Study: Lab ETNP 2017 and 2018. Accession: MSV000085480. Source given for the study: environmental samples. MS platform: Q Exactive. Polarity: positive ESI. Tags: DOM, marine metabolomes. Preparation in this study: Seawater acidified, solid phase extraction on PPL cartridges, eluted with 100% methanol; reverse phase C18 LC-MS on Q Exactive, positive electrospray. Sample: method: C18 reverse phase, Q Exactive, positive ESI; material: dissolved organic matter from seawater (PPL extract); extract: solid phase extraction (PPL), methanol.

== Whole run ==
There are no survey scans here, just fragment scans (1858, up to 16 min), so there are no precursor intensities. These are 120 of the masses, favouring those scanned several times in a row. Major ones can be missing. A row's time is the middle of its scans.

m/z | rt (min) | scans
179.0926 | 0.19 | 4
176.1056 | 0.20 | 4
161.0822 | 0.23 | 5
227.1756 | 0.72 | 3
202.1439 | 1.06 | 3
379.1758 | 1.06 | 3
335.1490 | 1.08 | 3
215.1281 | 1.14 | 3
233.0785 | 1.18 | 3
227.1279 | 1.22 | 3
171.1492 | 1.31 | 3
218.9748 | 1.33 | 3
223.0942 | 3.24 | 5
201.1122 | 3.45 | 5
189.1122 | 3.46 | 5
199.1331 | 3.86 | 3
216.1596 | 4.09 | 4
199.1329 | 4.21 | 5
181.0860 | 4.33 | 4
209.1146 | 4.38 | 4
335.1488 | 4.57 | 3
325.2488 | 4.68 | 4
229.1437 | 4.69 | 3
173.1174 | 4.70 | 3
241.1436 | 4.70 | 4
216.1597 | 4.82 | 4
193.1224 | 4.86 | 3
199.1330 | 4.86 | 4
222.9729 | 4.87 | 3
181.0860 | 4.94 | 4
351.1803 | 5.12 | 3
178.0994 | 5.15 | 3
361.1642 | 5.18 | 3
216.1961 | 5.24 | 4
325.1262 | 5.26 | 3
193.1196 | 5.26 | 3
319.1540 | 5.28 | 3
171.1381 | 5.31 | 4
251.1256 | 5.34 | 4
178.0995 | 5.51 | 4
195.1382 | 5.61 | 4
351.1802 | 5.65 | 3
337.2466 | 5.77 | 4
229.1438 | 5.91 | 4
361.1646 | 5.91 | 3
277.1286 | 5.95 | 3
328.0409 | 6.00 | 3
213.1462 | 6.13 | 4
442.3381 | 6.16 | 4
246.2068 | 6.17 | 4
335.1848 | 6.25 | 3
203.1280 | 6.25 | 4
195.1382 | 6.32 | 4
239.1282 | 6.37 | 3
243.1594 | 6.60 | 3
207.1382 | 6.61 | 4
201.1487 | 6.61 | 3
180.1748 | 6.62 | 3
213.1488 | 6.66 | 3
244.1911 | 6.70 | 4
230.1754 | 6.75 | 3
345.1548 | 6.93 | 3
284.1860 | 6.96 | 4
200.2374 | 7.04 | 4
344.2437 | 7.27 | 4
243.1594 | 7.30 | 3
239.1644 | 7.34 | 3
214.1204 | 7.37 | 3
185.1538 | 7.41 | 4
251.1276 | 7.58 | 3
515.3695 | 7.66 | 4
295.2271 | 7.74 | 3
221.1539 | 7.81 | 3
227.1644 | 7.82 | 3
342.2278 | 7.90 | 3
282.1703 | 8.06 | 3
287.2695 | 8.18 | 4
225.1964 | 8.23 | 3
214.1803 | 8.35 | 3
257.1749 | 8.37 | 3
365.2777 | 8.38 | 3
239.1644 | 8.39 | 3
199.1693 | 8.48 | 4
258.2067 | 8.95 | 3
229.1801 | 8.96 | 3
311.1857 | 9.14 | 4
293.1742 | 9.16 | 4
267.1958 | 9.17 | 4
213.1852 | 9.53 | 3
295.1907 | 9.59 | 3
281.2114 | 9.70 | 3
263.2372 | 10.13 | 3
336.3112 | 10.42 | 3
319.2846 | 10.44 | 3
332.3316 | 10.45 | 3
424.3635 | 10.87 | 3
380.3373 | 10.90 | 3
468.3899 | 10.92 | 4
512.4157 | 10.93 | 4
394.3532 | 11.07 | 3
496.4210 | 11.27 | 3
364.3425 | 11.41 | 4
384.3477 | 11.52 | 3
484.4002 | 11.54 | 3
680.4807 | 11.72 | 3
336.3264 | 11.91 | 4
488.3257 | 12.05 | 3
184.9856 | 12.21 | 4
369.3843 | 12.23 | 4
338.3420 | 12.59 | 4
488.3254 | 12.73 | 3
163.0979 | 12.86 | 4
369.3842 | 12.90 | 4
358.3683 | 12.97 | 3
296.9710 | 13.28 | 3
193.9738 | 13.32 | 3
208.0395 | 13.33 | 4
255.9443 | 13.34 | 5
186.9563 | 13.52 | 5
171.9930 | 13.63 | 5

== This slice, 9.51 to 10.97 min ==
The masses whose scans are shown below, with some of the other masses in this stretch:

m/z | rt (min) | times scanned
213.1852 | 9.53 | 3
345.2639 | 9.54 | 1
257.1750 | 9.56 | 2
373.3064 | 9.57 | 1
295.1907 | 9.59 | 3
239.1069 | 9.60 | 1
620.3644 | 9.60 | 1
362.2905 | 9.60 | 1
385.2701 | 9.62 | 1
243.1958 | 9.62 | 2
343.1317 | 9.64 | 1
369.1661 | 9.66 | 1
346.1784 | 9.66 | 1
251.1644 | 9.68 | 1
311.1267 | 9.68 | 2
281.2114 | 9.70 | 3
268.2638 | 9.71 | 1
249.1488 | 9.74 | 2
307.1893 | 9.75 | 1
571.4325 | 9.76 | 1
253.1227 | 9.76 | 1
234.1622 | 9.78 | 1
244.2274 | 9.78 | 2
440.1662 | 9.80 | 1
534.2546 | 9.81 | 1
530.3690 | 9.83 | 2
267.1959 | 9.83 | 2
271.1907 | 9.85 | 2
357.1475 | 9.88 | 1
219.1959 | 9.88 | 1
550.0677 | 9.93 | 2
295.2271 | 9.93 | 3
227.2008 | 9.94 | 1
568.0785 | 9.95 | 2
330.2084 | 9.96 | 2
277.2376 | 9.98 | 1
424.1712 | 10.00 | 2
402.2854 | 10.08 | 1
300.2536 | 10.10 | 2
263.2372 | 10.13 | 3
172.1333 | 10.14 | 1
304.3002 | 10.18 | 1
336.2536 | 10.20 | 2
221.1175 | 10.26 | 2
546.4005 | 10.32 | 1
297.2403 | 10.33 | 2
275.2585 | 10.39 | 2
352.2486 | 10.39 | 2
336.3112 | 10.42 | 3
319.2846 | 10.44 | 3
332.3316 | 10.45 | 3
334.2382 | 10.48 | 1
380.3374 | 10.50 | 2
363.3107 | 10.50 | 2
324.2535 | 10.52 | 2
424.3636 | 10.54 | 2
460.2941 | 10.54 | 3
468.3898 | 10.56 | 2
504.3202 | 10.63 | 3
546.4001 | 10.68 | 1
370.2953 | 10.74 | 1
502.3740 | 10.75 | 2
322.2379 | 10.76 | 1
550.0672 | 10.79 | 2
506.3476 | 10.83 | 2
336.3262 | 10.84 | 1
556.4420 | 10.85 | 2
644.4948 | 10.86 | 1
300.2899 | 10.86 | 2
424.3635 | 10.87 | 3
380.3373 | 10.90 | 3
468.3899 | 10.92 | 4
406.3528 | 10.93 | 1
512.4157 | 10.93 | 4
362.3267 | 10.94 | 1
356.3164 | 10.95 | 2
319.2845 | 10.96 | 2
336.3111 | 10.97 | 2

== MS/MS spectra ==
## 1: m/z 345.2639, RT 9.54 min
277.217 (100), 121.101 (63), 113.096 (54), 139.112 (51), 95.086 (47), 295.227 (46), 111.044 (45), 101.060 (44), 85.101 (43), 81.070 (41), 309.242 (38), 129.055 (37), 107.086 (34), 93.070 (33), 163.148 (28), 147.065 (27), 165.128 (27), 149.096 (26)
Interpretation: Tentatively the lipid FA 18:1;O3 methyl ester (C19H36O5, [M+H]+). Confidence 0.53.
Peaks: 81.070 = C6H9+; 85.101 = C6H13+; 93.070 = C7H9+; 95.086 = C7H11+; 101.060 = C5H9O2+; 107.086 = C8H11+; 111.044 = C6H7O2+; 113.096 = C7H13O+; 129.055 = C6H9O3+; 139.112 = C9H15O+; 147.065 = C6H11O4+; 149.096 = C10H13O+; 163.148 = C12H19+; 165.128 = C11H17O+; 277.217 = C18H29O2+; 295.227 = C18H31O3+; 309.242 = C19H33O3+ (loss of 2 H2O)

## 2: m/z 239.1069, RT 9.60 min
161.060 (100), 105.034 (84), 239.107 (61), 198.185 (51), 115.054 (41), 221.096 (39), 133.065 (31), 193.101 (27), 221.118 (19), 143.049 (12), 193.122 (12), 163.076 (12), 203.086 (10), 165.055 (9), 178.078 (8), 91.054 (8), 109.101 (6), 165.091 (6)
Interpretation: Likely formula C16H14O2 ([M+H]+, ion C16H15O2+). Confidence 0.96.
Peaks: 91.054 = C7H7+; 105.034 = C7H5O+; 115.054 = C9H7+; 133.065 = C9H9O+; 143.049 = C10H7O+ (loss of C6H8O); 161.060 = C10H9O2+ (loss of C6H6); 163.076 = C10H11O2+ (loss of C6H4); 193.101 = C15H13+ (loss of CH2O2); 203.086 = C16H11+ (loss of 2 H2O); 221.096 = C16H13O+ (loss of H2O); 239.107 = C16H15O2+ precursor
Structure candidates for C16H14O2 [M+H]+, most likely first: 1,2-Dibenzoylethane, O=C(CCC(=O)c1ccccc1)c1ccccc1: 6%; Cicloprofen, CC(C(=O)O)c1ccc2c(c1)Cc1ccccc1-2: 4%; other: 90%

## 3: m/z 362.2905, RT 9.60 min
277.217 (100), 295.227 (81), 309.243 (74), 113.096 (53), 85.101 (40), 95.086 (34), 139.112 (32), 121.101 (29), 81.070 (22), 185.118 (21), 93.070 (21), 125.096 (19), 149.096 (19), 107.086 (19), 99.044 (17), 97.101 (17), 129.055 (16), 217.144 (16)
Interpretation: Appears at about the same time as scan 1, and together they fit one molecule, C19H36O5, as [M+H]+ there and [M+NH4]+ here. Tentatively the lipid FA 18:1;O3 methyl ester (C19H36O5, [M+NH4]+). Confidence 0.56.
Peaks: 81.070 = C6H9+; 85.101 = C6H13+; 93.070 = C7H9+; 95.086 = C7H11+; 97.101 = C7H13+; 99.044 = C5H7O2+; 107.086 = C8H11+; 113.096 = C7H13O+; 125.096 = C8H13O+; 129.055 = C6H9O3+; 139.112 = C9H15O+; 149.096 = C10H13O+; 185.118 = C10H17O3+; 217.144 = C11H21O4+; 277.217 = C18H29O2+; 295.227 = C18H31O3+; 309.243 = C19H33O3+ (loss of 2 H2O + NH3)

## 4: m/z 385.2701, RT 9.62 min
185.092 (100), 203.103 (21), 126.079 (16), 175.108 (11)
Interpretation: Tentative composition C20H37N2O5+. Another ion of the same compound would help confirm this. Confidence 0.83.
Peaks: 175.108 = C7H15N2O3+; 185.092 = C8H13N2O3+; 203.103 = C8H15N2O4+

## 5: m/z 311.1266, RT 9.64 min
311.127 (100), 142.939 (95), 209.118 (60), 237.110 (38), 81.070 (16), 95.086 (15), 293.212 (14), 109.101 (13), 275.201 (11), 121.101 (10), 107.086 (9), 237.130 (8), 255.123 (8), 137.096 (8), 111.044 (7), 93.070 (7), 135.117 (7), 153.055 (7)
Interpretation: Fragments with one fitting formula: 153.055 C8H9O3+, 137.096 C9H13O+, 135.117 C10H15+, 111.044 C6H7O2+, 109.101 C8H13+, 107.086 C8H11+, 95.086 C7H11+, 93.070 C7H9+, 81.070 C6H9+. No formula scored well. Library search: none.

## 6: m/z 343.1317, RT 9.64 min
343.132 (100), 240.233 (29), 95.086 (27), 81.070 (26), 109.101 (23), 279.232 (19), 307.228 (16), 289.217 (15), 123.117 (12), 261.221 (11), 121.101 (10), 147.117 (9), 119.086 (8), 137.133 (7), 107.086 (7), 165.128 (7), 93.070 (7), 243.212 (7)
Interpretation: Fragments with one fitting formula: 165.128 C11H17O+, 147.117 C11H15+, 123.117 C9H15+, 119.086 C9H11+, 109.101 C8H13+, 107.086 C8H11+, 95.086 C7H11+, 93.070 C7H9+, 81.070 C6H9+. No formula scored well. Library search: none.

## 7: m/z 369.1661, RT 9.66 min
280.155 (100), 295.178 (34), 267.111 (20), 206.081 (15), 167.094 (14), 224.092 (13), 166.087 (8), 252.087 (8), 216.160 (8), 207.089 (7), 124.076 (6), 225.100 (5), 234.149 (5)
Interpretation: Tentative composition C20H26NaO5+. Another ion of the same compound would help confirm this. Some main peaks are unassigned, so the spectrum may be mixed.

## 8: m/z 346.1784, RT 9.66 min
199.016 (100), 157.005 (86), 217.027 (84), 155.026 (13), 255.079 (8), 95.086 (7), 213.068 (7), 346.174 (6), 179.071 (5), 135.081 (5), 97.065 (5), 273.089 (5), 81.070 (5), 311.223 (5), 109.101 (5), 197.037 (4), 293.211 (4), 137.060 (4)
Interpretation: Fragments with one fitting formula: 135.081 C9H11O+, 97.065 C6H9O+, 95.086 C7H11+. No formula scored well. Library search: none.

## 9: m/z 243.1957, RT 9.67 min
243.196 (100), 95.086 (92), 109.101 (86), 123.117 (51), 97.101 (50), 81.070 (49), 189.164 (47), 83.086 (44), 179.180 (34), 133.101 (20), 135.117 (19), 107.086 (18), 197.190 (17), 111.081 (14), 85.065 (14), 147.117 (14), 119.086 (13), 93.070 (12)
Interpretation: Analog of 12-Hydroxy lauric acid (O=C(O)CCCCCCCCCCCO); mass difference +26.0157, +C2H2. That gives C14H26O3 ([M+H]+). The scaffold is a hypothesis.
Peaks: 81.070 = C6H9+; 83.086 = C6H11+; 85.065 = C5H9O+; 93.070 = C7H9+; 95.086 = C7H11+; 97.101 = C7H13+; 107.086 = C8H11+; 109.101 = C8H13+; 111.081 = C7H11O+; 119.086 = C9H11+; 123.117 = C9H15+; 133.101 = C10H13+; 147.117 = C11H15+; 189.164 = C14H21+ (loss of 3 H2O); 243.196 = C14H27O3+ precursor

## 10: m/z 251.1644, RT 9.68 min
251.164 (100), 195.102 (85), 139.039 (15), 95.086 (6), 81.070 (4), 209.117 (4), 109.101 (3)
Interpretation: [M+H]+ of C15H22O3; best candidate, uncertain: 3,5-Di-Tert-Butyl-4-Hydroxybenzoic Acid, CC(C)(C)c1cc(C(=O)O)cc(C(C)(C)C)c1O. Confidence 0.54. Class: Benzene and substituted derivatives.
Peaks: 81.070 = C6H9+; 95.086 = C7H11+; 109.101 = C8H13+; 139.039 = C7H7O3+; 195.102 = C11H15O3+ (loss of C4H8); 209.117 = C12H17O3+ (loss of C3H6); 251.164 = C15H23O3+ precursor
Structure candidates for C15H22O3 [M+H]+, most likely first: 3,5-Di-Tert-Butyl-4-Hydroxybenzoic Acid, CC(C)(C)c1cc(C(=O)O)cc(C(C)(C)C)c1O: 54%; other: 46%

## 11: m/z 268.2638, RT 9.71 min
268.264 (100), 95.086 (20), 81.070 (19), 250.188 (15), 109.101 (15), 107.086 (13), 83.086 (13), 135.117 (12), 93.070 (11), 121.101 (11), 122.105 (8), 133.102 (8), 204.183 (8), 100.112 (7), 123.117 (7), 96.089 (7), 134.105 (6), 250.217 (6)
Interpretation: Tentative composition C17H34NO+. Confidence 0.82.
Peaks: 81.070 = C6H9+; 83.086 = C6H11+; 93.070 = C7H9+; 95.086 = C7H11+; 100.112 = C6H14N+; 107.086 = C8H11+; 109.101 = C8H13+; 123.117 = C9H15+; 133.102 = C10H13+; 135.117 = C10H15+; 268.264 = C17H34NO+ precursor

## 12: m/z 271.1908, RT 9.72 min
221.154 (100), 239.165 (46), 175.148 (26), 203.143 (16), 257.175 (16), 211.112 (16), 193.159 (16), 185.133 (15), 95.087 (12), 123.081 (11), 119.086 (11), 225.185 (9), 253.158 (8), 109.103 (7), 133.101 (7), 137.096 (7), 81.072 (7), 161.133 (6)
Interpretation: Tentatively the lipid FA 14:2;O2 methyl ester (C15H26O4, [M+H]+). Confidence 0.53.
Peaks: 119.086 = C9H11+; 123.081 = C8H11O+; 133.101 = C10H13+; 137.096 = C9H13O+; 161.133 = C12H17+; 175.148 = C13H19+; 185.133 = C14H17+; 193.159 = C13H21O+ (loss of C2H6O3); 203.143 = C14H19O+; 221.154 = C14H21O2+; 225.185 = C14H25O2+ (loss of CH2O2); 239.165 = C14H23O3+ (loss of CH4O); 257.175 = C14H25O4+ (loss of CH2)

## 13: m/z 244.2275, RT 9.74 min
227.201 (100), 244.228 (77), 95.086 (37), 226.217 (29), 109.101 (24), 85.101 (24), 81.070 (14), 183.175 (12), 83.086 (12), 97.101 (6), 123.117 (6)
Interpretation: Tentatively N-lauroylethanolamine, CCCCCCCCCCCC(=O)NCCO or a related isomer (C14H29NO2, [M+H]+). Confidence 0.52.
Peaks: 81.070 = C6H9+; 83.086 = C6H11+; 85.101 = C6H13+; 95.086 = C7H11+; 97.101 = C7H13+; 109.101 = C8H13+; 123.117 = C9H15+; 183.175 = C12H23O+ (loss of C2H7NO); 226.217 = C14H28NO+ (loss of H2O); 227.201 = C14H27O2+ (loss of NH3); 244.228 = C14H30NO2+ precursor

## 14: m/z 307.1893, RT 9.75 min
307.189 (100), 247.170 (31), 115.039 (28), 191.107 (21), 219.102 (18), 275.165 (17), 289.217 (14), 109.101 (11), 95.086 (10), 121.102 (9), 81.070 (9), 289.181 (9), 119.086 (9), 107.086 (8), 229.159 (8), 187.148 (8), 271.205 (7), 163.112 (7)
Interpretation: Fragments with one fitting formula: 163.112 C11H15O+, 119.086 C9H11+, 115.039 C5H7O3+, 109.101 C8H13+, 107.086 C8H11+, 95.086 C7H11+, 81.070 C6H9+. No formula scored well. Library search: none.

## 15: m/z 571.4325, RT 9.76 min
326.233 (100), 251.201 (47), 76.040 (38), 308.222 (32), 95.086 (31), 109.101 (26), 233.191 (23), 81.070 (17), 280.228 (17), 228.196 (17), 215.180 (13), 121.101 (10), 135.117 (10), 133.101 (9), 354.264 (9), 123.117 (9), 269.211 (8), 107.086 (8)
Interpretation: Likely formula C31H55NO7 ([M+NH4]+, ion C31H59N2O7+). Confidence 0.98. Class: Carboxylic acids and derivatives.
Peaks: 76.040 = C2H6NO2+; 81.070 = C6H9+; 95.086 = C7H11+; 107.086 = C8H11+; 109.101 = C8H13+; 123.117 = C9H15+; 133.101 = C10H13+; 135.117 = C10H15+; 215.180 = C16H23+; 228.196 = C13H26NO2+; 233.191 = C16H25O+; 251.201 = C16H27O2+; 269.211 = C16H29O3+; 280.228 = C17H30NO2+; 308.222 = C18H30NO3+; 326.233 = C18H32NO4+; 354.264 = C20H36NO4+

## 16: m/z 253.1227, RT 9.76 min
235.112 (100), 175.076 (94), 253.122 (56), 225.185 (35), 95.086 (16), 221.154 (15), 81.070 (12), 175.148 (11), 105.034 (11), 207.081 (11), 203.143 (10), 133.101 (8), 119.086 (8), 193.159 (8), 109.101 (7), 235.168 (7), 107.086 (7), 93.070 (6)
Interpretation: Likely formula C17H16O2 ([M+H]+, ion C17H17O2+). A better scan would help confirm this. Confidence 0.83.
Peaks: 81.070 = C6H9+; 93.070 = C7H9+; 95.086 = C7H11+; 105.034 = C7H5O+; 107.086 = C8H11+; 119.086 = C9H11+; 133.101 = C10H13+; 175.076 = C11H11O2+ (loss of C6H6); 207.081 = C15H11O+ (loss of C2H6O); 235.112 = C17H15O+ (loss of H2O); 253.122 = C17H17O2+ precursor

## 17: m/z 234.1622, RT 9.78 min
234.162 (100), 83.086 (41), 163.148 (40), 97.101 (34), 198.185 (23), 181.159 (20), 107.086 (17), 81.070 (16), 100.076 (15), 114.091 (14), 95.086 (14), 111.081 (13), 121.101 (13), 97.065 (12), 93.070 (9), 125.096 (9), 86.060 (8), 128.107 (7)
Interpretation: Tentatively 12-chlorododecanamide, NC(=O)CCCCCCCCCCCCl or a related isomer (C12H24ClNO, [M+H]+). Confidence 0.68.
Peaks: 81.070 = C6H9+; 83.086 = C6H11+; 86.060 = C4H8NO+; 93.070 = C7H9+; 95.086 = C7H11+; 97.065 = C6H9O+; 97.101 = C7H13+; 100.076 = C5H10NO+; 107.086 = C8H11+; 111.081 = C7H11O+; 114.091 = C6H12NO+; 125.096 = C8H13O+; 128.107 = C7H14NO+; 198.185 = C12H24NO+ (loss of HCl); 234.162 = C12H25ClNO+ precursor

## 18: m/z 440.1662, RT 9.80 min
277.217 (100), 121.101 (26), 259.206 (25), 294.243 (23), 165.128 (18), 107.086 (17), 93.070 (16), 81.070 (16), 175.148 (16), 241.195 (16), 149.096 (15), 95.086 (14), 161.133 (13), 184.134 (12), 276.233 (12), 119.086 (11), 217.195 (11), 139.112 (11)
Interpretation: Tentative composition C22H31ClNO4S+. Confidence 0.53.
Peaks: 81.070 = C6H9+; 93.070 = C7H9+; 95.086 = C7H11+; 107.086 = C8H11+; 119.086 = C9H11+; 139.112 = C9H15O+; 149.096 = C10H13O+; 161.133 = C12H17+; 165.128 = C11H17O+; 175.148 = C13H19+; 184.134 = C10H18NO2+; 217.195 = C16H25+; 241.195 = C18H25+; 259.206 = C18H27O+; 276.233 = C18H30NO+; 277.217 = C18H29O2+
Structure candidates for C22H30ClNO4S [M+H]+, most likely first: Cc1cc(Cl)ccc1S(=O)(=O)NCC1C2CCC(CC2)C1C=CCCCC(=O)O: 12%; other: 88%

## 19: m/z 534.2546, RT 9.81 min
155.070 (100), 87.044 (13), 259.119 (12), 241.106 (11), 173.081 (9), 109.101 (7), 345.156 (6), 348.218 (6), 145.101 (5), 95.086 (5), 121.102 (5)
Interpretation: [M+NH4]+ of C24H36O12; best candidate, uncertain: CC1CC(=O)OC(C)CC(=O)OC(C)CC(=O)OC(C)CC(=O)OC(C)CC(=O)OC(C)CC(=O)O1. Confidence 0.57.
Peaks: 87.044 = C4H7O2+; 95.086 = C7H11+; 109.101 = C8H13+; 145.101 = C11H13+; 155.070 = C8H11O3+; 173.081 = C8H13O4+; 259.119 = C12H19O6+; 348.218 = C20H30NO4+
Structure candidates for C24H36O12 [M+NH4]+, most likely first: CC1CC(=O)OC(C)CC(=O)OC(C)CC(=O)OC(C)CC(=O)OC(C)CC(=O)OC(C)CC(=O)O1: 57%; CCC1OC(=O)C(CC)OC(=O)C(CC)OC(=O)C(CC)OC(=O)C(CC)OC(=O)C(CC)OC1=O: 9%; other: 34%

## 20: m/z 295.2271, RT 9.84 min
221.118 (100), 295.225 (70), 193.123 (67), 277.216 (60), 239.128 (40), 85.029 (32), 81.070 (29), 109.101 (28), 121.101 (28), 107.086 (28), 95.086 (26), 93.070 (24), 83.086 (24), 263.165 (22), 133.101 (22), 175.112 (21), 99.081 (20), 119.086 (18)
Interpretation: Ion formula C18H31O3+; adduct and structure open. Confidence 1.00.
Peaks: 81.070 = C6H9+; 83.086 = C6H11+; 85.029 = C4H5O2+; 93.070 = C7H9+; 95.086 = C7H11+; 99.081 = C6H11O+; 107.086 = C8H11+; 109.101 = C8H13+; 119.086 = C9H11+; 133.101 = C10H13+; 193.123 = C12H17O2+; 277.216 = C18H29O2+ (loss of H2O); 295.225 = C18H31O3+ precursor

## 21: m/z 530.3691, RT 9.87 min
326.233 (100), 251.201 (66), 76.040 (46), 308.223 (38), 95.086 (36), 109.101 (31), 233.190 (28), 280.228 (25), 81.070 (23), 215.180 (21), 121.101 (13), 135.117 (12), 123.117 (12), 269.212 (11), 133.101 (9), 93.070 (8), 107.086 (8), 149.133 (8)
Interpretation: Likely formula C28H51NO8 ([M+H]+, ion C28H52NO8+). Confidence 0.97. Class: Carboxylic acids and derivatives.
Peaks: 76.040 = C2H6NO2+; 81.070 = C6H9+; 93.070 = C7H9+; 95.086 = C7H11+; 107.086 = C8H11+; 109.101 = C8H13+; 123.117 = C9H15+; 133.101 = C10H13+; 135.117 = C10H15+; 149.133 = C11H17+; 215.180 = C16H23+; 233.190 = C16H25O+; 251.201 = C16H27O2+; 269.212 = C16H29O3+; 280.228 = C17H30NO2+; 308.223 = C18H30NO3+; 326.233 = C18H32NO4+

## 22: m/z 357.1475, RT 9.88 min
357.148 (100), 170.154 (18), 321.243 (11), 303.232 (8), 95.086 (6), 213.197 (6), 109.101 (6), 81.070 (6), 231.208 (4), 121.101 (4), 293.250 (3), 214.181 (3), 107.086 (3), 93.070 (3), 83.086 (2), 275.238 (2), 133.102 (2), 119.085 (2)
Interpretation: Fragments with one fitting formula: 170.154 C10H20NO+, 133.102 C10H13+, 119.085 C9H11+, 109.101 C8H13+, 107.086 C8H11+, 95.086 C7H11+, 93.070 C7H9+, 83.086 C6H11+, 81.070 C6H9+. No formula scored well. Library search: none.

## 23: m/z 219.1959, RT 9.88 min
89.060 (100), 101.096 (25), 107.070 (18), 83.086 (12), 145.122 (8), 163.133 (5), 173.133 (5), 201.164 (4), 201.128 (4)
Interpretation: Tentatively 1-[2-(2-butoxyethoxy)ethoxy]butane, CCCCOCCOCCOCCCC or a related isomer (C12H26O3, [M+H]+). Confidence 0.51. Class: Organooxygen compounds.
Peaks: 83.086 = C6H11+; 101.096 = C6H13O+; 107.070 = C4H11O3+; 145.122 = C8H17O2+ (loss of C4H10O); 163.133 = C8H19O3+ (loss of C4H8)

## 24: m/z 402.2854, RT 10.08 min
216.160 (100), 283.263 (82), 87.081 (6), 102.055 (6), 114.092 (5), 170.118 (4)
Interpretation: Tentative composition C21H40NO6+. Confidence 0.80.
Peaks: 87.081 = C5H11O+; 102.055 = C4H8NO2+; 114.092 = C6H12NO+; 170.118 = C9H16NO2+; 216.160 = C11H22NO3+; 283.263 = C18H35O2+

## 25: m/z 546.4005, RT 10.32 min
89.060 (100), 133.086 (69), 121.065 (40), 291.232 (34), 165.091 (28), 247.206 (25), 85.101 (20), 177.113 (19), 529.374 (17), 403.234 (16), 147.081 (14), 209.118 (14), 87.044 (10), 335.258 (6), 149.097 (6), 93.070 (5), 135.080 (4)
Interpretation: Tentatively CCCCCCCCCc1ccc(OCCOCCOCCOCCOCCOCCOCCO)cc1 or a related isomer (C29H52O8, [M+NH4]+). Confidence 0.52. Class: Benzene and substituted derivatives.
Peaks: 85.101 = C6H13+; 87.044 = C4H7O2+; 93.070 = C7H9+; 121.065 = C8H9O+; 135.080 = C9H11O+; 147.081 = C10H11O+; 149.097 = C10H13O+; 165.091 = C10H13O2+; 209.118 = C12H17O3+; 247.206 = C17H27O+; 291.232 = C19H31O2+; 403.234 = C20H35O8+; 529.374 = C29H53O8+ (loss of NH3)
Structure candidates for C29H52O8 [M+NH4]+, most likely first: CCCCCCCCCc1ccc(OCCOCCOCCOCCOCCOCCOCCO)cc1: 22%; CCCCCCC(C)(C)c1ccc(OCCOCCOCCOCCOCCOCCOCCO)cc1: 18%; other: 60%

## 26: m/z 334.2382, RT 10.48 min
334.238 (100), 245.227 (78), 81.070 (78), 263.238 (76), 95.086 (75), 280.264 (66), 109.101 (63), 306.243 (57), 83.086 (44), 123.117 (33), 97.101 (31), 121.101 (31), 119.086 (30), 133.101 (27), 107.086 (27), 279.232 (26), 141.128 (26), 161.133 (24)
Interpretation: Tentative composition C20H32NO3+. Confidence 0.82.
Peaks: 81.070 = C6H9+; 83.086 = C6H11+; 95.086 = C7H11+; 97.101 = C7H13+; 107.086 = C8H11+; 109.101 = C8H13+; 119.086 = C9H11+; 123.117 = C9H15+; 133.101 = C10H13+; 141.128 = C9H17O+; 161.133 = C12H17+; 245.227 = C18H29+ (loss of C2H3NO3); 263.238 = C18H31O+ (loss of C2HNO2); 279.232 = C18H31O2+ (loss of C2HNO); 306.243 = C19H32NO2+ (loss of CO); 334.238 = C20H32NO3+ precursor

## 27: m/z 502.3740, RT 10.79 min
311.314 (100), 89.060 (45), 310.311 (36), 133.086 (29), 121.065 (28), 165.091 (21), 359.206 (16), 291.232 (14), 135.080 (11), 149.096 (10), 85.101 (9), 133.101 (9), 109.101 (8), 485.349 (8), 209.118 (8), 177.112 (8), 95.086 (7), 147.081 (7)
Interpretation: Ion formula C27H52NO7+; adduct and structure open. Confidence 0.93.
Peaks: 85.101 = C6H13+; 95.086 = C7H11+; 109.101 = C8H13+; 121.065 = C8H9O+; 133.101 = C10H13+; 135.080 = C9H11O+; 147.081 = C10H11O+; 149.096 = C10H13O+; 165.091 = C10H13O2+; 209.118 = C12H17O3+; 310.311 = C20H40NO+; 359.206 = C18H31O7+; 485.349 = C27H49O7+ (loss of NH3)

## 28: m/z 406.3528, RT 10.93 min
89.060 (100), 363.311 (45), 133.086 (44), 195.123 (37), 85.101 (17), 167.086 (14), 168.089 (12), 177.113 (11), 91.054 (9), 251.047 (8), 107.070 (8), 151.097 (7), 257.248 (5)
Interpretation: Ion formula C22H48NO5+; adduct and structure open. Confidence 0.99. Class: Organooxygen compounds.
Peaks: 85.101 = C6H13+; 91.054 = C7H7+; 107.070 = C4H11O3+; 151.097 = C6H15O4+; 195.123 = C8H19O5+; 257.248 = C16H33O2+; 363.311 = C20H43O5+ (loss of C2H5N)

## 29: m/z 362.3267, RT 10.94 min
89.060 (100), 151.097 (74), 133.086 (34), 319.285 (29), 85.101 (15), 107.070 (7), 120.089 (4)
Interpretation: Ion formula C20H44NO4+; adduct and structure open. Confidence 0.98. Class: Organooxygen compounds.
Peaks: 85.101 = C6H13+; 107.070 = C4H11O3+; 151.097 = C6H15O4+; 319.285 = C18H39O4+ (loss of C2H5N)

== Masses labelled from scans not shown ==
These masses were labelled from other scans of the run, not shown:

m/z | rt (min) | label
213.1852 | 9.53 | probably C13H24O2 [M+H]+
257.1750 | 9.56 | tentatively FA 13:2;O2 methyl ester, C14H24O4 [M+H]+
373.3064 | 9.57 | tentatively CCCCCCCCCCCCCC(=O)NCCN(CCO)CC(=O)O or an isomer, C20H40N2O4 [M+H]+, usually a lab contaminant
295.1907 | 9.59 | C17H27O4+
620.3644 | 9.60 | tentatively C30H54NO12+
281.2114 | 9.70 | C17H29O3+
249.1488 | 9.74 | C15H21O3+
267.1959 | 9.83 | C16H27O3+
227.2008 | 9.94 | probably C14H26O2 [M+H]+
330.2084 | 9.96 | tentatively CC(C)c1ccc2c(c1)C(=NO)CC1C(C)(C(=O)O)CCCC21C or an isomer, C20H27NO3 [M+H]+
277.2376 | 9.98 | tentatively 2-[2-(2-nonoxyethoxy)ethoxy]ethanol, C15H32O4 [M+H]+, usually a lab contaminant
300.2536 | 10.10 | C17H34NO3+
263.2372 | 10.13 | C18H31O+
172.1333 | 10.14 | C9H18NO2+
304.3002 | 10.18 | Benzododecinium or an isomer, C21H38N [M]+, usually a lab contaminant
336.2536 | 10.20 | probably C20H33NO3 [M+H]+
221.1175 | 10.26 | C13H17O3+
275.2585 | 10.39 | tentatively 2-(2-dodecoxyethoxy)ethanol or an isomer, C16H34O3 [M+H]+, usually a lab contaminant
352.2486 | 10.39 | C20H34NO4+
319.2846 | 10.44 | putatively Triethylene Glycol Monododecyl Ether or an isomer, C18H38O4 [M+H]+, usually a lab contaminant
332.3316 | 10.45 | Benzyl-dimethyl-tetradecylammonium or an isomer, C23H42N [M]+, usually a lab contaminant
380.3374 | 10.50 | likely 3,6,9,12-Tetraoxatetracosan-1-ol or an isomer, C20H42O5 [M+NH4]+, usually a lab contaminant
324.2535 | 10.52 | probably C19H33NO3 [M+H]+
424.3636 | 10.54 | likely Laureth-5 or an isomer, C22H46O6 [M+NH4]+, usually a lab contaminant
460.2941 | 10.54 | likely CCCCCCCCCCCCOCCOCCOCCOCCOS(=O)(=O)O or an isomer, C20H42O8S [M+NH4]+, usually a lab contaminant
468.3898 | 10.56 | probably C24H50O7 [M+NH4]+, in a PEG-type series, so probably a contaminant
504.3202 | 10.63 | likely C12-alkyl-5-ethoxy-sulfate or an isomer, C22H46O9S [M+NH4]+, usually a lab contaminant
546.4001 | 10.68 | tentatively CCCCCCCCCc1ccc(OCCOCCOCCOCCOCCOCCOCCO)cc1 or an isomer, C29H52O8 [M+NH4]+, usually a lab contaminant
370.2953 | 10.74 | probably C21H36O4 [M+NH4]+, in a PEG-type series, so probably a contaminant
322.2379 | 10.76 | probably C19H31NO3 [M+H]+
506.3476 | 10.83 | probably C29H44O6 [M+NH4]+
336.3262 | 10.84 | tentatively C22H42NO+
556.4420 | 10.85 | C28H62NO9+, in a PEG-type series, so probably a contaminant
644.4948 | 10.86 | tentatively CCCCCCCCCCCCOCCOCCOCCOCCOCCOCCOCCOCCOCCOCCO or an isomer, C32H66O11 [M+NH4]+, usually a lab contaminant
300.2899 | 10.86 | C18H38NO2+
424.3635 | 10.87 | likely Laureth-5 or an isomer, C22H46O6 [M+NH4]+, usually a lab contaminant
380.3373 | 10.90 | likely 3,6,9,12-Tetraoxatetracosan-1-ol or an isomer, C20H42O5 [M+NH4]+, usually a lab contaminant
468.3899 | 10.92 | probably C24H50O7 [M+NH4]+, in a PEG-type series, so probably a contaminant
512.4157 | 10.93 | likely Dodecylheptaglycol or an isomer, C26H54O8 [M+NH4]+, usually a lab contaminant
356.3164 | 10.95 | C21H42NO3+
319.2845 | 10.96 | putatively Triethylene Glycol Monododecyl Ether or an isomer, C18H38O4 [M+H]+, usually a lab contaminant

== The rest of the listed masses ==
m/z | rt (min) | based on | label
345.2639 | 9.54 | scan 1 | tentatively FA 18:1;O3 methyl ester, C19H36O5 [M+H]+
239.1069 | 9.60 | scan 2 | probably C16H14O2 [M+H]+
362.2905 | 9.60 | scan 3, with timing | probably [M+NH4]+ of the molecule that gives 345.2639 (tentatively FA 18:1;O3 methyl ester)
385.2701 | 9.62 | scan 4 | tentatively C20H37N2O5+
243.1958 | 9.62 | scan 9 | probably C14H26O3 [M+H]+
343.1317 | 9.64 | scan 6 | no label
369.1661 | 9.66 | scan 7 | tentatively C20H26NaO5+ (the spectrum may be mixed)
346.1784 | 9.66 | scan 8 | no label
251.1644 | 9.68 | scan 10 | tentatively 3,5-Di-Tert-Butyl-4-Hydroxybenzoic Acid, C15H22O3 [M+H]+, usually a lab contaminant
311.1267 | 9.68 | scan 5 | no label
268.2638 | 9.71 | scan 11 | tentatively C17H34NO+
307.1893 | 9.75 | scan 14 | no label
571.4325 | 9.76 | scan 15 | probably C31H55NO7 [M+NH4]+
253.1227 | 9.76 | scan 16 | probably C17H16O2 [M+H]+
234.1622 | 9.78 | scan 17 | tentatively 12-chlorododecanamide or an isomer, C12H24ClNO [M+H]+
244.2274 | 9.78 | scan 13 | tentatively N-lauroylethanolamine or an isomer, C14H29NO2 [M+H]+
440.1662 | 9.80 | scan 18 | tentatively C22H31ClNO4S+
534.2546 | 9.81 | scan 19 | tentatively CC1CC(=O)OC(C)CC(=O)OC(C)CC(=O)OC(C)CC(=O)OC(C)CC(=O)OC(C)CC(=O)O1, C24H36O12 [M+NH4]+, usually a lab contaminant
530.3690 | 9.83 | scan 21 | probably C28H51NO8 [M+H]+
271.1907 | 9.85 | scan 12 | tentatively FA 14:2;O2 methyl ester, C15H26O4 [M+H]+
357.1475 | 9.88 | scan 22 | no label
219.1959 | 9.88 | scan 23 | tentatively 1-[2-(2-butoxyethoxy)ethoxy]butane or an isomer, C12H26O3 [M+H]+, usually a lab contaminant
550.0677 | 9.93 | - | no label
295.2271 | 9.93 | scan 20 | C18H31O3+
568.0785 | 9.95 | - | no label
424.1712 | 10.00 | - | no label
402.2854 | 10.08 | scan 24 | tentatively C21H40NO6+
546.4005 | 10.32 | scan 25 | tentatively CCCCCCCCCc1ccc(OCCOCCOCCOCCOCCOCCOCCO)cc1 or an isomer, C29H52O8 [M+NH4]+, usually a lab contaminant
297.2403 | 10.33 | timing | probably [M+Na]+ of the molecule that gives 275.2585 (tentatively 2-(2-dodecoxyethoxy)ethanol or an isomer), usually a lab contaminant
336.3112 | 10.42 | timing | probably [M+NH4]+ of the molecule that gives 319.2846 (putatively Triethylene Glycol Monododecyl Ether or an isomer), usually a lab contaminant
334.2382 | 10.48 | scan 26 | tentatively C20H32NO3+
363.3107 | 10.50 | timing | probably [M+H]+ of the molecule that gives 380.3374 (likely 3,6,9,12-Tetraoxatetracosan-1-ol or an isomer), usually a lab contaminant
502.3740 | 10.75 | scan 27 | C27H52NO7+, in a PEG-type series, so probably a contaminant
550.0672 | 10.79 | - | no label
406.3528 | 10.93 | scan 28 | C22H48NO5+
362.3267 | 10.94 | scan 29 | C20H44NO4+
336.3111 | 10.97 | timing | probably [M+NH4]+ of the molecule that gives 319.2845 (putatively Triethylene Glycol Monododecyl Ether or an isomer), usually a lab contaminant

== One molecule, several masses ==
- At 9.54 min, 2 masses probably come from one molecule, tentatively FA 18:1;O3 methyl ester (C19H36O5): 345.2639 [M+H]+ and 362.2905 [M+NH4]+.
- At 10.39 min, 2 masses probably come from one molecule, tentatively 2-(2-dodecoxyethoxy)ethanol or an isomer (C16H34O3), usually a lab contaminant: 275.2585 [M+H]+ and 297.2403 [M+Na]+.
- At 10.44 min, 2 masses probably come from one molecule, putatively Triethylene Glycol Monododecyl Ether or an isomer (C18H38O4), usually a lab contaminant: 319.2846 [M+H]+ and 336.3112 [M+NH4]+.
- At 10.50 min, 2 masses probably come from one molecule, likely 3,6,9,12-Tetraoxatetracosan-1-ol or an isomer (C20H42O5), usually a lab contaminant: 380.3374 [M+NH4]+ and 363.3107 [M+H]+.
- At 10.96 min, 2 masses probably come from one molecule, putatively Triethylene Glycol Monododecyl Ether or an isomer (C18H38O4), usually a lab contaminant: 319.2845 [M+H]+ and 336.3111 [M+NH4]+.